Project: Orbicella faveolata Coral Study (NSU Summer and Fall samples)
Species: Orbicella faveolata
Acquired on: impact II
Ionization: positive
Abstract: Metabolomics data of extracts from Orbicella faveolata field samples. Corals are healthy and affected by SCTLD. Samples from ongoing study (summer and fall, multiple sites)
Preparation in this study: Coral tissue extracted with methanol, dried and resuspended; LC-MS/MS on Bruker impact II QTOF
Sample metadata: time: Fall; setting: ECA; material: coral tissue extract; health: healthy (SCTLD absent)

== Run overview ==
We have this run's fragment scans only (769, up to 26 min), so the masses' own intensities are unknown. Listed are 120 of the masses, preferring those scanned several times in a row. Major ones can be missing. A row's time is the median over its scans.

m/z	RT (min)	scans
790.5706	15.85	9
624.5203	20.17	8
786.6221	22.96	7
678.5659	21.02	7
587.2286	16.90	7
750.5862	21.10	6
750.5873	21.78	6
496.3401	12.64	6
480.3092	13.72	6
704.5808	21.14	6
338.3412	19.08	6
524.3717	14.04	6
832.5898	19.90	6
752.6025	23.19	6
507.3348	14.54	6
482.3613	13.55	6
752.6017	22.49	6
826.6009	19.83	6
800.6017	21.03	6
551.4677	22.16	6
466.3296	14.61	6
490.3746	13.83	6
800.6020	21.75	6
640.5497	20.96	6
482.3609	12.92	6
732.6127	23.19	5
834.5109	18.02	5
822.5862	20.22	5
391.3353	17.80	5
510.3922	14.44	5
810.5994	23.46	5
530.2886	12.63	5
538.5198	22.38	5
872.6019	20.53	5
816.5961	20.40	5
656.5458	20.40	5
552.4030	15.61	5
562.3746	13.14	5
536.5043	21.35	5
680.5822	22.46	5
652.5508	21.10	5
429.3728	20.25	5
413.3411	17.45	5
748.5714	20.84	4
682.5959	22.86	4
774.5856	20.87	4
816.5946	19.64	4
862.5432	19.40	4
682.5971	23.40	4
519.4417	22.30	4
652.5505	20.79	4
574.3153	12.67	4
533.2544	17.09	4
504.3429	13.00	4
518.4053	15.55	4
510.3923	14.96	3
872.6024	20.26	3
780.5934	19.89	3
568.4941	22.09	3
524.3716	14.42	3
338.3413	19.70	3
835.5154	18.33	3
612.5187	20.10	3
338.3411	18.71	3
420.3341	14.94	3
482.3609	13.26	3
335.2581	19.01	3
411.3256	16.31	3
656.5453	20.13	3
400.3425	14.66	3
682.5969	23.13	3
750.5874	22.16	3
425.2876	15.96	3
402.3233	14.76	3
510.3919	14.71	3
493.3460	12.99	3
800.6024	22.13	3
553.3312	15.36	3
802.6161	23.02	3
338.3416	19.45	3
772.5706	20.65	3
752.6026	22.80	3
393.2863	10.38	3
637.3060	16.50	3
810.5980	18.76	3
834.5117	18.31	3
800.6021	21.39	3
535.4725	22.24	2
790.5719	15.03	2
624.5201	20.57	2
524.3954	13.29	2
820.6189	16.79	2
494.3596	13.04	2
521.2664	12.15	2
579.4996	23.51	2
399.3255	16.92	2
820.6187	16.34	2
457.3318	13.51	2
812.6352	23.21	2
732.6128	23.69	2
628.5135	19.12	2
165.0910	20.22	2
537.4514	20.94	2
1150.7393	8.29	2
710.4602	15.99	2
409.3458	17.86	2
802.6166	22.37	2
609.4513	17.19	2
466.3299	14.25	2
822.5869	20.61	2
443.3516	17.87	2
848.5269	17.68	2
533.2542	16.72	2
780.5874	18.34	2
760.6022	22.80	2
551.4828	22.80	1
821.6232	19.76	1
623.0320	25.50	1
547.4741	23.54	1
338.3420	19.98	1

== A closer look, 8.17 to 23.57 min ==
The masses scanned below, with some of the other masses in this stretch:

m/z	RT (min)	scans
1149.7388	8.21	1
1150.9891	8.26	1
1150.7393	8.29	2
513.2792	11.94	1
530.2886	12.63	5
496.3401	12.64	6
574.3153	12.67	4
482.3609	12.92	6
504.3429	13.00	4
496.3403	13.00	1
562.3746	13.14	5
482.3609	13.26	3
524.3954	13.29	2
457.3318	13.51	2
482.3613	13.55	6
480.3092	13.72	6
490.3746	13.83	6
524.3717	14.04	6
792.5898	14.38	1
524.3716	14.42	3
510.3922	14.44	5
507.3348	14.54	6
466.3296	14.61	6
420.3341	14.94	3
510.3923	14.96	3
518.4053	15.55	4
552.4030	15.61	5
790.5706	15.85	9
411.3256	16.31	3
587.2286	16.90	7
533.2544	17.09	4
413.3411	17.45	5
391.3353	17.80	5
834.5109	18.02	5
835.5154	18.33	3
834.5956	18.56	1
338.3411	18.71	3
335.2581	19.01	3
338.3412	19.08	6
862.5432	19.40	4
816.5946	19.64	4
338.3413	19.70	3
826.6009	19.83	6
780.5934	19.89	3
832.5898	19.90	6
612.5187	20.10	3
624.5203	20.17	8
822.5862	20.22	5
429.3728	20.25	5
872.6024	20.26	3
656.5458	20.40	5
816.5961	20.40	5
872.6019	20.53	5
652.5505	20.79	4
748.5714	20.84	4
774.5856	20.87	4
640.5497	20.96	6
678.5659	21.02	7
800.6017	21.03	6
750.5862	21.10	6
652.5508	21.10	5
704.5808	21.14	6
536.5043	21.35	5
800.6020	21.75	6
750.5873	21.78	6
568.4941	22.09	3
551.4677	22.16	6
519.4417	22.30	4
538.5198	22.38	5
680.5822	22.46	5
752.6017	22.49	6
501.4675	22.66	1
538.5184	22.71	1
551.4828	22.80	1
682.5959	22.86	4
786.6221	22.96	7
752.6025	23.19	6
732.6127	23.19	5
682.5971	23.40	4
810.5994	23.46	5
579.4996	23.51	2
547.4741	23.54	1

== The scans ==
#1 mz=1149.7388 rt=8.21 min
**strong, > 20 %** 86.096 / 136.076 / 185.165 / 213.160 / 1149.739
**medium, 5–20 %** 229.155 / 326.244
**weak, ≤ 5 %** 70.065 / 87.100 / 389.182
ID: Fragments with one fitting formula: 86.096 C5H12N+, 70.065 C4H8N+. Commonly read as 86.096 (leucine or isoleucine immonium), though other structures fit.

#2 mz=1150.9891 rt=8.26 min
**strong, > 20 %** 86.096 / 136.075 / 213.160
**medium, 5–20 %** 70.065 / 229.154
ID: Fragments with one fitting formula: 86.096 C5H12N+, 70.065 C4H8N+. Commonly read as 86.096 (leucine or isoleucine immonium), though other structures fit.

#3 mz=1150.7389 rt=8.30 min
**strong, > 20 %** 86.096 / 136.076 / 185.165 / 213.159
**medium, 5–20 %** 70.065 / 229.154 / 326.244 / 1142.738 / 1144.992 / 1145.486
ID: Fragments with one fitting formula: 86.096 C5H12N+, 70.065 C4H8N+. Commonly read as 86.096 (leucine or isoleucine immonium), though other structures fit.

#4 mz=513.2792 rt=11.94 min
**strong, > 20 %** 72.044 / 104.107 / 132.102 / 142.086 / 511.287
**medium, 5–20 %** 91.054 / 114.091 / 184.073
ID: Candidate ion formulas, none certain: C25H41N2O9+, score 0.12. Fragments with one fitting formula: 104.107 C5H14NO+, 91.054 C7H7+, 72.044 C3H6NO+. Commonly read as 104.107 (choline), though other structures fit.

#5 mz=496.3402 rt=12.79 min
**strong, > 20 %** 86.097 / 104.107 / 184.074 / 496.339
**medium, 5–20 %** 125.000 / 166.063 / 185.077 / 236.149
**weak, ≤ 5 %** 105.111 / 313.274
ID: Level 3: LPC 16:0 | C24H50NO7P | [M+H]+. The spectrum gives chain length, not branching or attachment site.
Peak assignments:
496.339: C24H51NO7P+ precursor
313.274: C19H37O3+
166.063: C5H13NO3P+
125.000: C2H6O4P+
104.107: C5H14NO+
86.097: C5H12N+

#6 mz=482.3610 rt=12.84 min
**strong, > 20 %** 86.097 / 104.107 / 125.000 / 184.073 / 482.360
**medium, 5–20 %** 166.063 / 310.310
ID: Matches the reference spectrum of LPC O-16:0: C24H52NO6P, ion [M+H]+. Class: ether lysophosphatidylcholine.
Peak assignments:
482.360: C24H53NO6P+ precursor
166.063: C5H13NO3P+
125.000: C2H6O4P+
104.107: C5H14NO+
86.097: C5H12N+

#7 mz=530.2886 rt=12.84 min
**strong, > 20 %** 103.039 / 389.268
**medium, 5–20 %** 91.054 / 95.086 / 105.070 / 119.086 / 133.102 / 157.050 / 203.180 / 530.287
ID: Ion formula C26H45NO8P+; adduct and structure open. Estimated probability 0.98. Class: Glycerophospholipids.
Peak assignments:
530.287: C26H45NO8P+ precursor
389.268: C24H37O4+
203.180: C15H23+
157.050: C7H9O4+
133.102: C10H13+
119.086: C9H11+
105.070: C8H9+
103.039: C4H7O3+
95.086: C7H11+
91.054: C7H7+

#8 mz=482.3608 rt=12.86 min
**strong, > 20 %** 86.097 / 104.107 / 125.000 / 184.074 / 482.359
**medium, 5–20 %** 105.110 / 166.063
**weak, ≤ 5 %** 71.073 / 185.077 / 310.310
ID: C24H52NO6P, seen as [M+H]+: LPC O-16:0. Branching and the place of the chain on the backbone are not determined. Compound class: ether lysophosphatidylcholine.
Peak assignments:
482.359: C24H53NO6P+ precursor
166.063: C5H13NO3P+
125.000: C2H6O4P+
104.107: C5H14NO+
86.097: C5H12N+

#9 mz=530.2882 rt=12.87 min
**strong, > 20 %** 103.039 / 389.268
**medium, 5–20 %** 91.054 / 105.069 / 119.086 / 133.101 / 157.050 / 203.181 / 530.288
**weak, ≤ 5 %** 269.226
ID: Ion formula C26H45NO8P+; adduct and structure open. Estimated probability 0.98. Class: Glycerophospholipids.
Peak assignments:
530.288: C26H45NO8P+ precursor
389.268: C24H37O4+
269.226: C20H29+
203.181: C15H23+
157.050: C7H9O4+
133.101: C10H13+
119.086: C9H11+
105.069: C8H9+
103.039: C4H7O3+
91.054: C7H7+

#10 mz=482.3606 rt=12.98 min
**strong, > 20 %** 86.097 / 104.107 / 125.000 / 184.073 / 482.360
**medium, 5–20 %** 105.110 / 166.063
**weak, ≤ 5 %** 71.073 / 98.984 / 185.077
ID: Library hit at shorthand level: LPC O-16:0 | C24H52NO6P | [M+H]+. Compound class: ether lysophosphatidylcholine.
Peak assignments:
482.360: C24H53NO6P+ precursor
166.063: C5H13NO3P+
125.000: C2H6O4P+
104.107: C5H14NO+
98.984: H4O4P+
86.097: C5H12N+

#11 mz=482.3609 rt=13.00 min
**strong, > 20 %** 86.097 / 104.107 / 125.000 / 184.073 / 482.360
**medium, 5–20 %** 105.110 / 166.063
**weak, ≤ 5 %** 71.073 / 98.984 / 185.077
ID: Lipid LPC O-16:0 (C24H52NO6P, [M+H]+), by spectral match. Class: ether lysophosphatidylcholine.
Peak assignments:
482.360: C24H53NO6P+ precursor
166.063: C5H13NO3P+
125.000: C2H6O4P+
104.107: C5H14NO+
98.984: H4O4P+
86.097: C5H12N+

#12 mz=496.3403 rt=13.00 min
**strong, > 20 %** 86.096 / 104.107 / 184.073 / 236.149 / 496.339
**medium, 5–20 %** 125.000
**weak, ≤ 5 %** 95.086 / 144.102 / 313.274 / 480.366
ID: [M+H]+ of LPC 16:0, C24H50NO7P (rule-based lipid annotation).
Peak assignments:
496.339: C24H51NO7P+ precursor
125.000: C2H6O4P+
104.107: C5H14NO+
86.096: C5H12N+

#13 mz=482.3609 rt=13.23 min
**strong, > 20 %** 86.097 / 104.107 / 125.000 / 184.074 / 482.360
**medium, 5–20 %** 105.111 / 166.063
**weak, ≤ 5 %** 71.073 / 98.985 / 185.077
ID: LPC O-16:0, C24H52NO6P, [M+H]+ (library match). The spectrum gives chain length, not branching or attachment site. Compound class: ether lysophosphatidylcholine.
Peak assignments:
482.360: C24H53NO6P+ precursor
166.063: C5H13NO3P+
125.000: C2H6O4P+
104.107: C5H14NO+
98.985: H4O4P+
86.097: C5H12N+

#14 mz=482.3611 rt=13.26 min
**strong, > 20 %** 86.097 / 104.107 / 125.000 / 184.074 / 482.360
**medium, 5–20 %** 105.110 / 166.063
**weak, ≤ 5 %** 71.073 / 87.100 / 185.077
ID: LPC O-16:0, C24H52NO6P, [M+H]+ (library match). (ether lysophosphatidylcholine).
Peak assignments:
482.360: C24H53NO6P+ precursor
166.063: C5H13NO3P+
125.000: C2H6O4P+
104.107: C5H14NO+
86.097: C5H12N+

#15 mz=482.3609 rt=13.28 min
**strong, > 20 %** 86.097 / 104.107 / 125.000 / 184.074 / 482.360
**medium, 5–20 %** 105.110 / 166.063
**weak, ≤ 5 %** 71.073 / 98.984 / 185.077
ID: Lipid LPC O-16:0 (C24H52NO6P, [M+H]+), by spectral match. Compound class: ether lysophosphatidylcholine.
Peak assignments:
482.360: C24H53NO6P+ precursor
166.063: C5H13NO3P+
125.000: C2H6O4P+
104.107: C5H14NO+
98.984: H4O4P+
86.097: C5H12N+

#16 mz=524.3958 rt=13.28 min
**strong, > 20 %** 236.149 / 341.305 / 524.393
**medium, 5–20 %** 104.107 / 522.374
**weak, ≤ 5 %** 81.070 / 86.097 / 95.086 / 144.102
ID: LDGTS 20:3, C30H53NO6, [M+H]+; lyso-DGTS or lyso-DGTA betaine lipid by its class-specific fragments.
Peak assignments:
524.393: C30H54NO6+ precursor
341.305: C21H41O3+
236.149: C10H22NO5+

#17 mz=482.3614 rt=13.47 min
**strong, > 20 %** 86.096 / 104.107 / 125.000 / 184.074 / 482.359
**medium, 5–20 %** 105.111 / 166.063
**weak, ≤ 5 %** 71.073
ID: C24H52NO6P, seen as [M+H]+: LPC O-16:0. The spectrum gives chain length, not branching or attachment site. Class: ether lysophosphatidylcholine.
Peak assignments:
482.359: C24H53NO6P+ precursor
166.063: C5H13NO3P+
125.000: C2H6O4P+
104.107: C5H14NO+
86.096: C5H12N+

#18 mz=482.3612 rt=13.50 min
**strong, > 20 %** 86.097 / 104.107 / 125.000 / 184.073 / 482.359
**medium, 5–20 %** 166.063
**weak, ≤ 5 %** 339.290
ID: LPC O-16:0, C24H52NO6P, [M+H]+ (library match). (ether lysophosphatidylcholine).
Peak assignments:
482.359: C24H53NO6P+ precursor
166.063: C5H13NO3P+
125.000: C2H6O4P+
104.107: C5H14NO+
86.097: C5H12N+

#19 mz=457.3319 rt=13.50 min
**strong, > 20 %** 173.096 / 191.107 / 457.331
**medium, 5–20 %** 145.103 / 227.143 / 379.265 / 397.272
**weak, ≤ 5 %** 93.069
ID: Ion formula C29H45O4+; adduct and structure open. Estimated probability 0.99. Class: Steroids and steroid derivatives.
Peak assignments:
457.331: C29H45O4+ precursor
397.272: C26H37O3+ loss of C3H8O
379.265: C26H35O2+
227.143: C16H19O+
191.107: C12H15O2+
173.096: C12H13O+

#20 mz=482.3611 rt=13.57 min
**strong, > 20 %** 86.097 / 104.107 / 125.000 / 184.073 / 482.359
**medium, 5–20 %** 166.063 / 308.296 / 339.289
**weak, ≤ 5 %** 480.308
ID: LPC O-16:0, C24H52NO6P, [M+H]+ (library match). Branching and the place of the chain on the backbone are not determined. Class: ether lysophosphatidylcholine.
Peak assignments:
482.359: C24H53NO6P+ precursor
166.063: C5H13NO3P+
125.000: C2H6O4P+
104.107: C5H14NO+
86.097: C5H12N+

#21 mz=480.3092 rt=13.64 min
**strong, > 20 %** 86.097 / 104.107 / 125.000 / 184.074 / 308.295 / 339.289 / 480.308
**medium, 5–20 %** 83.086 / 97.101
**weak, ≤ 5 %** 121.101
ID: Ion formula C23H47NO7P+; adduct and structure open. Estimated probability 1.00. Class: Glycerophospholipids.
Peak assignments:
480.308: C23H47NO7P+ precursor
339.289: C21H39O3+
308.295: C20H38NO+
125.000: C2H6O4P+
104.107: C5H14NO+
97.101: C7H13+
86.097: C5H12N+
83.086: C6H11+

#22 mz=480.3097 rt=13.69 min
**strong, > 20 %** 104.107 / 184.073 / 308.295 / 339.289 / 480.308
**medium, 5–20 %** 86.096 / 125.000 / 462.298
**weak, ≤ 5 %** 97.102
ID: Ion formula C23H47NO7P+; adduct and structure open. Estimated probability 1.00. Class: Glycerophospholipids.
Peak assignments:
480.308: C23H47NO7P+ precursor
462.298: C23H45NO6P+ loss of H2O
339.289: C21H39O3+
308.295: C20H38NO+
125.000: C2H6O4P+
104.107: C5H14NO+
97.102: C7H13+
86.096: C5H12N+

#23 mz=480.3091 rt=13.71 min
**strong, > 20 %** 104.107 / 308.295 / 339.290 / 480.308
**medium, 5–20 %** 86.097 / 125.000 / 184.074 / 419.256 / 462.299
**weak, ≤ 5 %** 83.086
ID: Ion formula C23H47NO7P+; adduct and structure open. Estimated probability 1.00. Class: Glycerophospholipids.
Peak assignments:
480.308: C23H47NO7P+ precursor
462.299: C23H45NO6P+ loss of H2O
419.256: C21H40O6P+ loss of C2H7NO
339.290: C21H39O3+
308.295: C20H38NO+
125.000: C2H6O4P+
104.107: C5H14NO+
86.097: C5H12N+
83.086: C6H11+

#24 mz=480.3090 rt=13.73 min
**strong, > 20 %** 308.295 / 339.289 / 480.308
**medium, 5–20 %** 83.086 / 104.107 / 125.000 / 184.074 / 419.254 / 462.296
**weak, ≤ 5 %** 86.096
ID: Ion formula C23H47NO7P+; adduct and structure open. Estimated probability 1.00. Class: Glycerophospholipids.
Peak assignments:
480.308: C23H47NO7P+ precursor
462.296: C23H45NO6P+ loss of H2O
419.254: C21H40O6P+ loss of C2H7NO
339.289: C21H39O3+
308.295: C20H38NO+
125.000: C2H6O4P+
104.107: C5H14NO+
86.096: C5H12N+
83.086: C6H11+

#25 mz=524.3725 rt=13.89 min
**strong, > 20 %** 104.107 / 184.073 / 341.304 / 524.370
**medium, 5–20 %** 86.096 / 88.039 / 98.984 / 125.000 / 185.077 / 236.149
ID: Fragments are those of a lysophosphatidylcholine. Mass fits LPC 18:0, C26H54NO7P, as [M+H]+.
Peak assignments:
524.370: C26H55NO7P+ precursor
341.304: C21H41O3+
125.000: C2H6O4P+
104.107: C5H14NO+
98.984: H4O4P+
88.039: C3H6NO2+
86.096: C5H12N+

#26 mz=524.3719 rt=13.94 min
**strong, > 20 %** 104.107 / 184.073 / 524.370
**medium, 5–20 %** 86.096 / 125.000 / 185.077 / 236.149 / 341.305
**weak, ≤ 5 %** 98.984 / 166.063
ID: Fragments are those of a lysophosphatidylcholine. Mass fits LPC 18:0, C26H54NO7P, as [M+H]+.
Peak assignments:
524.370: C26H55NO7P+ precursor
341.305: C21H41O3+
166.063: C5H13NO3P+
125.000: C2H6O4P+
104.107: C5H14NO+
86.096: C5H12N+

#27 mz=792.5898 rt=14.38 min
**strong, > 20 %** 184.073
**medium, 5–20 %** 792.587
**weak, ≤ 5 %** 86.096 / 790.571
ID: Ion C46H83NO7P+, likely [M+H]+ of C46H82NO7P; structure open. Estimated probability 0.90. Class: Glycerophospholipids.
Peak assignments:
792.587: C46H83NO7P+ precursor
86.096: C5H12N+

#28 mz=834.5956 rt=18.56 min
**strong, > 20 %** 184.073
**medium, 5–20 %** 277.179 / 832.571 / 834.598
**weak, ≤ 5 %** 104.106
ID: Ion C48H85NO8P+, likely [M+H]+ of C48H84NO8P; structure open. Estimated probability 0.81.
Peak assignments:
834.598: C48H85NO8P+ precursor
277.179: C17H25O3+

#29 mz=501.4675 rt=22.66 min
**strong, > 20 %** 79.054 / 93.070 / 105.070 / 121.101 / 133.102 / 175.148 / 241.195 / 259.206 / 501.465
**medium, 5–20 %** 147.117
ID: [M+H]+ of C34H60O2; a weak lead is hexadecyl (6Z,9Z,12Z,15Z)-octadeca-6,9,12,15-tetraenoate, CCC=CCC=CCC=CCC=CCCCCC(=O)OCCCCCCCCCCCCCCCC or something close to it. Estimated probability 0.55.
Peak assignments:
501.465: C34H61O2+ precursor
259.206: C18H27O+
241.195: C18H25+
175.148: C13H19+
147.117: C11H15+
133.102: C10H13+
121.101: C9H13+
105.070: C8H9+
93.070: C7H9+
79.054: C6H7+

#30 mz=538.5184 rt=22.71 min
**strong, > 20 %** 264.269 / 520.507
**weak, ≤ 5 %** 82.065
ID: Ion C34H68NO3+, likely [M+H]+ of C34H67NO3; structure open. Estimated probability 0.71. Class: Sphingolipids.
Peak assignments:
520.507: C34H66NO2+ loss of H2O
264.269: C18H34N+
82.065: C5H8N+

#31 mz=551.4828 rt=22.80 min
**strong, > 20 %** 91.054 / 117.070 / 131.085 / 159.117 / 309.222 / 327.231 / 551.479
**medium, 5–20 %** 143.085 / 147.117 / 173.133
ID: Candidate ion formulas, none certain: C38H63O2+, score 0.87. Under C38H63O2+: assigned product ions: 327.231 C22H31O2+, 309.222 C22H29O+, 173.133 C13H17+, 159.117 C12H15+, 147.117 C11H15+, 143.085 C11H11+, 131.085 C10H11+, 117.070 C9H9+, 91.054 C7H7+.

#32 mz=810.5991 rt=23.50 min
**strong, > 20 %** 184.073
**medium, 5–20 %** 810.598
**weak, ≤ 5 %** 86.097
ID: Ion C46H85NO8P+, likely [M+H]+ of C46H84NO8P; structure open. Estimated probability 0.85.

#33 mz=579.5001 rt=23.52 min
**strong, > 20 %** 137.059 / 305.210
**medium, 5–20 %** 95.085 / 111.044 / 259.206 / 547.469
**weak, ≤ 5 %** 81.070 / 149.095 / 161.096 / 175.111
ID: Candidate ion formulas, none certain: C36H67O5+, score 0.33. Fragments with one fitting formula: 95.085 C7H11+.

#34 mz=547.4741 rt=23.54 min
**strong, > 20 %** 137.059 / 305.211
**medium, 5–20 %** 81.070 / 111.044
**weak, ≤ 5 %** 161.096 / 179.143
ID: Candidate ion formulas, none certain: C35H63O4+, score 0.40. Fragments with one fitting formula: 111.044 C6H7O2+, 81.070 C6H9+.

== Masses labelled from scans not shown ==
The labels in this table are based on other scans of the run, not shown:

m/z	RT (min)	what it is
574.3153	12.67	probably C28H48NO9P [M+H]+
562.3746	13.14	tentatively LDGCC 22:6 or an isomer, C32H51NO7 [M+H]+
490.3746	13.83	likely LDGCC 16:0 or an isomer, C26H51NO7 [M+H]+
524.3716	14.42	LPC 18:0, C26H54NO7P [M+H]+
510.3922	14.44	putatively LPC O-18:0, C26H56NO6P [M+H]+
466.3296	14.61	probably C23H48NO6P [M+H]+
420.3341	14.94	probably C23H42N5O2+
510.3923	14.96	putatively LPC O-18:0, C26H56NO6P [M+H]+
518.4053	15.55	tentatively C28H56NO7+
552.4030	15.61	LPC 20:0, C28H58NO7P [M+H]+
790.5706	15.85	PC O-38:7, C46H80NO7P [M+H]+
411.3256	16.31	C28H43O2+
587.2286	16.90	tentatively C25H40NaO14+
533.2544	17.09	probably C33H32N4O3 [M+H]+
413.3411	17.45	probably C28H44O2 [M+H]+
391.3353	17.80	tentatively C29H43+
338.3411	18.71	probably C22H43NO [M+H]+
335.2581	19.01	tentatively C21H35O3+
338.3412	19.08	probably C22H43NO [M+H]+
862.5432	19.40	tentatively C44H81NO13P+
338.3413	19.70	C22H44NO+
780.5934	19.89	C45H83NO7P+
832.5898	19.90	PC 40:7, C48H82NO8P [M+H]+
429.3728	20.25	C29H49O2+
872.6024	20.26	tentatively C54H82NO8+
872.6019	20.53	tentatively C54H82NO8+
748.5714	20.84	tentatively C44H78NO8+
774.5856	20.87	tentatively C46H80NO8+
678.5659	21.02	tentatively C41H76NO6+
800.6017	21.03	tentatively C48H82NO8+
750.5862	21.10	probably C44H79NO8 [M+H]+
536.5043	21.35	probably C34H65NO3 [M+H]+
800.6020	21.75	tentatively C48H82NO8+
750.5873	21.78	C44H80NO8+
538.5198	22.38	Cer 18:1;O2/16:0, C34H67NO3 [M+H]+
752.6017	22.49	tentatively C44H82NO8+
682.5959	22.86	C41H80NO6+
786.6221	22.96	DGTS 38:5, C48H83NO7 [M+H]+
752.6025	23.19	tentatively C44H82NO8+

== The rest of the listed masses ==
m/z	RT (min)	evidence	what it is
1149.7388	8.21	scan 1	unassigned
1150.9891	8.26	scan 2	unassigned
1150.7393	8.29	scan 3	unassigned
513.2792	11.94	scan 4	unassigned
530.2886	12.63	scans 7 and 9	C26H45NO8P+
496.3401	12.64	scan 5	LPC 16:0, C24H50NO7P [M+H]+
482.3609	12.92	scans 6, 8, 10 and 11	putatively LPC O-16:0, C24H52NO6P [M+H]+
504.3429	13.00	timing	probably [M+Na]+ of the molecule that gives 482.3609 (putatively LPC O-16:0)
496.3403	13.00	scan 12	LPC 16:0, C24H50NO7P [M+H]+
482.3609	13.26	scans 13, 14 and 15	putatively LPC O-16:0, C24H52NO6P [M+H]+
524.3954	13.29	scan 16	LDGTS 20:3, C30H53NO6 [M+H]+
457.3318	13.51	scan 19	C29H45O4+
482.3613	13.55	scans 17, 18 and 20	putatively LPC O-16:0, C24H52NO6P [M+H]+
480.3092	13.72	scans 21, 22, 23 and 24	C23H47NO7P+
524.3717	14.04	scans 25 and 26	LPC 18:0, C26H54NO7P [M+H]+
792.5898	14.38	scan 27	probably C46H82NO7P [M+H]+
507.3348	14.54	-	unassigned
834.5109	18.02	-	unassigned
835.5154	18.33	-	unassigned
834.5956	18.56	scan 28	probably C48H84NO8P [M+H]+
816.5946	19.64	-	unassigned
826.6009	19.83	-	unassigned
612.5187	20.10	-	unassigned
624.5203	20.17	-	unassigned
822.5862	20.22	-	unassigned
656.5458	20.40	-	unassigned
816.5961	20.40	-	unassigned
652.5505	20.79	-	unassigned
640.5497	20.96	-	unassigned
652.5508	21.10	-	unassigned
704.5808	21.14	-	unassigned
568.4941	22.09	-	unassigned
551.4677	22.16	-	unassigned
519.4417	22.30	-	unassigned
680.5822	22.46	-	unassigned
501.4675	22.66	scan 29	tentatively hexadecyl (6Z,9Z,12Z,15Z)-octadeca-6,9,12,15-tetraenoate or an isomer, C34H60O2 [M+H]+
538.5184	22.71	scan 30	probably C34H67NO3 [M+H]+
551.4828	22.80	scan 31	unassigned
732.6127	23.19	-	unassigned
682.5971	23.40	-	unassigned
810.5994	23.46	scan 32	probably C46H84NO8P [M+H]+
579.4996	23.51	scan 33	unassigned
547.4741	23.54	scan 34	unassigned

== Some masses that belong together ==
- At 12.92 min, 2 masses probably come from one molecule, putatively LPC O-16:0 (C24H52NO6P): 482.3609 [M+H]+ and 504.3429 [M+Na]+.